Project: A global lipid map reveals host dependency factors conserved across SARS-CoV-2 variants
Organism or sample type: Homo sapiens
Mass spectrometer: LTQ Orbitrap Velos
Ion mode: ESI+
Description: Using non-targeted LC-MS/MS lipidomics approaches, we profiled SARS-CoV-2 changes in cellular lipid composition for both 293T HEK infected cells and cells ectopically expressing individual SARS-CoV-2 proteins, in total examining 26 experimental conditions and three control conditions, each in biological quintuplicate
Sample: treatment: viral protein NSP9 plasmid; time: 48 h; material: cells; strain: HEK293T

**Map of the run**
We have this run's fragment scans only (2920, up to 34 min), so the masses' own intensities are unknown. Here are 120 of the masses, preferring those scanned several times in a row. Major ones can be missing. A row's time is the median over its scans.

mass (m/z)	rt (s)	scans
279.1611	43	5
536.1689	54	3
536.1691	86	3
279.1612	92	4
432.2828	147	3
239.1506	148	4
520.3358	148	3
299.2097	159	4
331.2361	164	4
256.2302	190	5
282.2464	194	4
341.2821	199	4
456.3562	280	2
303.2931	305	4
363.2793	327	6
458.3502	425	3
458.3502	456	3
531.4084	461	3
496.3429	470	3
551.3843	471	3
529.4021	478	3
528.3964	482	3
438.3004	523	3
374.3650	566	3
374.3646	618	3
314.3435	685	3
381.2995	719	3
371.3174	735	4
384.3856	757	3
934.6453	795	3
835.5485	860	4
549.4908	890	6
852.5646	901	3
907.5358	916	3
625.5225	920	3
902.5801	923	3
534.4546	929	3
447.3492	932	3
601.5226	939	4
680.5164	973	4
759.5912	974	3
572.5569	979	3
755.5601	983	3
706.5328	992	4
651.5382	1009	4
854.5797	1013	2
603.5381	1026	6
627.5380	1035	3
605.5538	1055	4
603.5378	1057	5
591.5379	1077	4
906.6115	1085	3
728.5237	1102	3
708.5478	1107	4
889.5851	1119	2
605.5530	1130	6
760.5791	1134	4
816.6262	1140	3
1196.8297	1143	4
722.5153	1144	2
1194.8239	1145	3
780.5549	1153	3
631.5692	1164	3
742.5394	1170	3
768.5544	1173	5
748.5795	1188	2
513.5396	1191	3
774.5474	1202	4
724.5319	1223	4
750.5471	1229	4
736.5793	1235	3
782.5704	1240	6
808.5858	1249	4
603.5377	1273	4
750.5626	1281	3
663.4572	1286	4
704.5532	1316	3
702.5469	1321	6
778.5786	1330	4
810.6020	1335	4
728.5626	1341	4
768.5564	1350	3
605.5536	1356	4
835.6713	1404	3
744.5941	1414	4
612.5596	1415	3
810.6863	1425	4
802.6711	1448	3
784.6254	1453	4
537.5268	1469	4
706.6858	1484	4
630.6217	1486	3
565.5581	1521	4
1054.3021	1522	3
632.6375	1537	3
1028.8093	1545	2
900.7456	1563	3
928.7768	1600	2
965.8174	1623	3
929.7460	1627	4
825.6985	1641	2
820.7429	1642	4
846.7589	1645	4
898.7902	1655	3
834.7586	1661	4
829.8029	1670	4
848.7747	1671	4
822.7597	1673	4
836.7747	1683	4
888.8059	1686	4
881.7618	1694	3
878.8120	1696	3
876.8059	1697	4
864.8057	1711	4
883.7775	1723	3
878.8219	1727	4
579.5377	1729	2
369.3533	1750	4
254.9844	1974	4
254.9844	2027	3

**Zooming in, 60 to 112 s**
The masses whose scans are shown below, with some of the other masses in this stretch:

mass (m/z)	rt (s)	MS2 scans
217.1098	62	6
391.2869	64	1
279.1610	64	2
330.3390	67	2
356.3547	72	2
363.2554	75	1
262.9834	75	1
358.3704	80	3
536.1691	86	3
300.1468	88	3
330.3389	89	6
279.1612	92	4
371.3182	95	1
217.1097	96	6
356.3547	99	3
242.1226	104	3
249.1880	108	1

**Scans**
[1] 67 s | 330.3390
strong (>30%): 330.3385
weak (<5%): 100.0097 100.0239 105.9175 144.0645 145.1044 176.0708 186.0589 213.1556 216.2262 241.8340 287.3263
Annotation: Tentative composition C20H44NO2+. This scan alone may not settle the call.

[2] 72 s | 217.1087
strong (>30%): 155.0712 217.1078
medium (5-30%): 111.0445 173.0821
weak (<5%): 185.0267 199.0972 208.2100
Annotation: Mass differences fit H2O to 199.0972. Formula candidates: C10H17O5+, score 0.82. If right, neutral C10H16O5, [M+H]+. Assuming C10H17O5+: assigned ions: 199.0972 C10H15O4+, 173.0821 C8H13O4+, 155.0712 C8H11O3+, 111.0445 C6H7O2+.

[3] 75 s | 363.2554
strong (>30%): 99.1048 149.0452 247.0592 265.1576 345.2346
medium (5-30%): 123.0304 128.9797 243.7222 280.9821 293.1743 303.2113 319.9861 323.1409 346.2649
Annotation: Tentative composition C22H35O4+. This scan alone may not settle the call. Some main peaks are unassigned, so the spectrum may be mixed.

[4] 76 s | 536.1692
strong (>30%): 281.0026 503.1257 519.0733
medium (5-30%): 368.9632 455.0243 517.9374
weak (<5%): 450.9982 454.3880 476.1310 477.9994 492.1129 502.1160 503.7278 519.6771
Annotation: Reads as siloxane background ion. This scan alone may not settle the call. Confidence 0.88.

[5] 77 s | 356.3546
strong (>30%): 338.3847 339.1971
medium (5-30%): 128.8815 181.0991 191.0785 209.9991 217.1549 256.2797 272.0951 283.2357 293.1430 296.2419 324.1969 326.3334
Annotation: Tentative composition C22H46NO2+. Some main peaks are unassigned, so the spectrum may be mixed.

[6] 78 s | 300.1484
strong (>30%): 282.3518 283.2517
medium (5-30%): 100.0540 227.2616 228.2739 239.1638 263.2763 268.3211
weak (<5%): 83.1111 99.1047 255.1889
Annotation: Tentative composition C14H23ClN3O2+. This scan alone may not settle the call. Some main peaks are unassigned, so the spectrum may be mixed.

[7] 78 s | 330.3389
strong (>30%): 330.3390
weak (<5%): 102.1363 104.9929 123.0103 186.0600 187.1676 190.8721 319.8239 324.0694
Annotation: Tentative composition C20H44NO2+. This scan alone may not settle the call.

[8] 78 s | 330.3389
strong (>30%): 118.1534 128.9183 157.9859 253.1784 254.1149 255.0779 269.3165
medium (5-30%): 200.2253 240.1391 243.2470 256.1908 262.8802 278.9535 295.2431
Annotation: Tentative composition C20H44NO2+. This scan alone may not settle the call. Some main peaks are unassigned, so the spectrum may be mixed.

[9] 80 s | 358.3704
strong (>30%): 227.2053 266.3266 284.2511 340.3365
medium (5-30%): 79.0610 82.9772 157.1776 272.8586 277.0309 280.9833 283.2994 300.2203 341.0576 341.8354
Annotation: Composition C22H48NO2+; not identified further. This scan alone may not settle the call. Some main peaks are unassigned, so the spectrum may be mixed.

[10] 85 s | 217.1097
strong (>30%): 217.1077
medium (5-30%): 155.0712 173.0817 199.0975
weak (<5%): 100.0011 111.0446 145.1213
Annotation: Small ions: 155.0712 C8H11O3+.

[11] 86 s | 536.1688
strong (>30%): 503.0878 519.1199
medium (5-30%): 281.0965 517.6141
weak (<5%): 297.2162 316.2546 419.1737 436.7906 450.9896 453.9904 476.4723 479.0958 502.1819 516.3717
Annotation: Reads as siloxane background ion. This scan alone may not settle the call. Confidence 0.93.

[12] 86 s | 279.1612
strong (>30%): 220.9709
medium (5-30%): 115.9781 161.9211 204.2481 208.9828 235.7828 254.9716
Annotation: Tentative composition C16H23O4+. This scan alone may not settle the call.

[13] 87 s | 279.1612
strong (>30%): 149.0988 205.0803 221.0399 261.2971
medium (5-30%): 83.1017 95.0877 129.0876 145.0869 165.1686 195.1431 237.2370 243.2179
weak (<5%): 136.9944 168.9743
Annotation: Tentative composition C16H23O4+. This scan alone may not settle the call. Some main peaks are unassigned, so the spectrum may be mixed.

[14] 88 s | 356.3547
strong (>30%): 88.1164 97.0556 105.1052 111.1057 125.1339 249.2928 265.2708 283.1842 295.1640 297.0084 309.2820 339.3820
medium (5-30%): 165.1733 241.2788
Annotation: Tentative composition C22H46NO2+. This scan alone may not settle the call. Some main peaks are unassigned, so the spectrum may be mixed.

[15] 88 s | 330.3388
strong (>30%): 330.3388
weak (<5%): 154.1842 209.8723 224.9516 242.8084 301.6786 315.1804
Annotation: Tentative composition C20H44NO2+. This scan alone may not settle the call.

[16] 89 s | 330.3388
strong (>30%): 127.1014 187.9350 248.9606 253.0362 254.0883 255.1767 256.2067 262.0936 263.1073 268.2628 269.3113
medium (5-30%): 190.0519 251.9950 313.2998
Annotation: Tentative composition C20H44NO2+. This scan alone may not settle the call. Some main peaks are unassigned, so the spectrum may be mixed.

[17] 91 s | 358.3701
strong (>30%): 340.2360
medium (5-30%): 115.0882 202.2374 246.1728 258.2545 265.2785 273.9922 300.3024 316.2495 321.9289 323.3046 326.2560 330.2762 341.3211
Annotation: Tentative composition C22H48NO2+. Some main peaks are unassigned, so the spectrum may be mixed.

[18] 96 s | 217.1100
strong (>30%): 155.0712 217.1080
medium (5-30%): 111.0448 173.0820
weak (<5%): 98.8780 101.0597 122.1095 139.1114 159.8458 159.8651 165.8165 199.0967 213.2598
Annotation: Small ions: 173.0820 C8H13O4+.

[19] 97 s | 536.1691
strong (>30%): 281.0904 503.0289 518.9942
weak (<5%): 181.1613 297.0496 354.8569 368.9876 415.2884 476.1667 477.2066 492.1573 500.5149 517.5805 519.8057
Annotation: Reads as siloxane background ion. This scan alone may not settle the call. Confidence 0.88.

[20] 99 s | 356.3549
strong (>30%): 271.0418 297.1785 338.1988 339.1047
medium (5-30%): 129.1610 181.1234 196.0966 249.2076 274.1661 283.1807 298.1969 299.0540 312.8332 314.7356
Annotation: Composition C22H46NO2+; not identified further. This scan alone may not settle the call. Some main peaks are unassigned, so the spectrum may be mixed.

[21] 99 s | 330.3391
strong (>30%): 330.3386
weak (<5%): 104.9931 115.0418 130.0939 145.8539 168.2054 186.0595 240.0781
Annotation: Tentative composition C20H44NO2+. This scan alone may not settle the call.

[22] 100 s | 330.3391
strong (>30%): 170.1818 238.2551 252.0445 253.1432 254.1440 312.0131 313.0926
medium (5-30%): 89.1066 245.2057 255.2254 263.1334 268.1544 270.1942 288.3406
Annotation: Tentative composition C20H44NO2+. This scan alone may not settle the call. Some main peaks are unassigned, so the spectrum may be mixed.

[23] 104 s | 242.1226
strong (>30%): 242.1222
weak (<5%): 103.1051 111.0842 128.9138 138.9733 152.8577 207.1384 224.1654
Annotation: Tentative composition C12H20NO2S+. This scan alone may not settle the call.

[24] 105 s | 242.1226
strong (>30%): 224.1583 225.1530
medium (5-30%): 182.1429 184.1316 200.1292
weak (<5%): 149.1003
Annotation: Tentative composition C12H20NO2S+. This scan alone may not settle the call. Some main peaks are unassigned, so the spectrum may be mixed.

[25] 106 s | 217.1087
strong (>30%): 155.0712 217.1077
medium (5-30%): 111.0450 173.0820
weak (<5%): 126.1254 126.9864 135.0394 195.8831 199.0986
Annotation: Formula candidates: C10H17O5+, score 0.74. If right, neutral C10H16O5, [M+H]+. Assuming C10H17O5+: assigned product ions: 199.0986 C10H15O4+, 173.0820 C8H13O4+, 155.0712 C8H11O3+, 111.0450 C6H7O2+.

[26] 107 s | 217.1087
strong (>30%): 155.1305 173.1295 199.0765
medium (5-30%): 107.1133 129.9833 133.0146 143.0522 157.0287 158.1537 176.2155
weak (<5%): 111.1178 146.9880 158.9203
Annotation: Small ions: 155.1305 C7H15N4+.

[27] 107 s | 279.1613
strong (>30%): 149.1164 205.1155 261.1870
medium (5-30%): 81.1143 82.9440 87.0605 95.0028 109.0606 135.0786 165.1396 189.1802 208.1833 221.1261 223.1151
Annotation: Tentative composition C16H23O4+. This scan alone may not settle the call. Some main peaks are unassigned, so the spectrum may be mixed.

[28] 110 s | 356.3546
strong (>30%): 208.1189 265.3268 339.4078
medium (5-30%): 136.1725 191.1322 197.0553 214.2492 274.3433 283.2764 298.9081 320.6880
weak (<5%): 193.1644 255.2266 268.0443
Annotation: Tentative composition C22H46NO2+. This scan alone may not settle the call. Some main peaks are unassigned, so the spectrum may be mixed.

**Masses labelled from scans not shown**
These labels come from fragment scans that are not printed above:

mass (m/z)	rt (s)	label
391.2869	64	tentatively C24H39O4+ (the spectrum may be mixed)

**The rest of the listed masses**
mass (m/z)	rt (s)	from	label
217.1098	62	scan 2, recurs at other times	unlabelled (perhaps background, or a peak's tail)
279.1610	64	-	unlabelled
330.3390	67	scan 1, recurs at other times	tentatively C20H44NO2+ (perhaps background, or a peak's tail)
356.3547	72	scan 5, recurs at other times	tentatively C22H46NO2+ (the spectrum may be mixed) (perhaps background, or a peak's tail)
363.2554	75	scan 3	tentatively C22H35O4+ (the spectrum may be mixed)
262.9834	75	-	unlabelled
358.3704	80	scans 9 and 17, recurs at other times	probably C22H48NO2+ (the spectrum may be mixed) (perhaps background, or a peak's tail)
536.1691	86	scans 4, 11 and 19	probably a siloxane background ion
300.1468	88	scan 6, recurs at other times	tentatively C14H23ClN3O2+ (the spectrum may be mixed) (perhaps background, or a peak's tail)
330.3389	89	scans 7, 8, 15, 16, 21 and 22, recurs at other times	tentatively C20H44NO2+ (perhaps background, or a peak's tail)
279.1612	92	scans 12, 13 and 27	tentatively C16H23O4+
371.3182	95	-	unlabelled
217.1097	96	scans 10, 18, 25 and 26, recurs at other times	unlabelled (perhaps background, or a peak's tail)
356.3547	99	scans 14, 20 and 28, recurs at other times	tentatively C22H46NO2+ (the spectrum may be mixed) (perhaps background, or a peak's tail)
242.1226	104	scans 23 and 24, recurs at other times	tentatively C12H20NO2S+ (perhaps background, or a peak's tail)
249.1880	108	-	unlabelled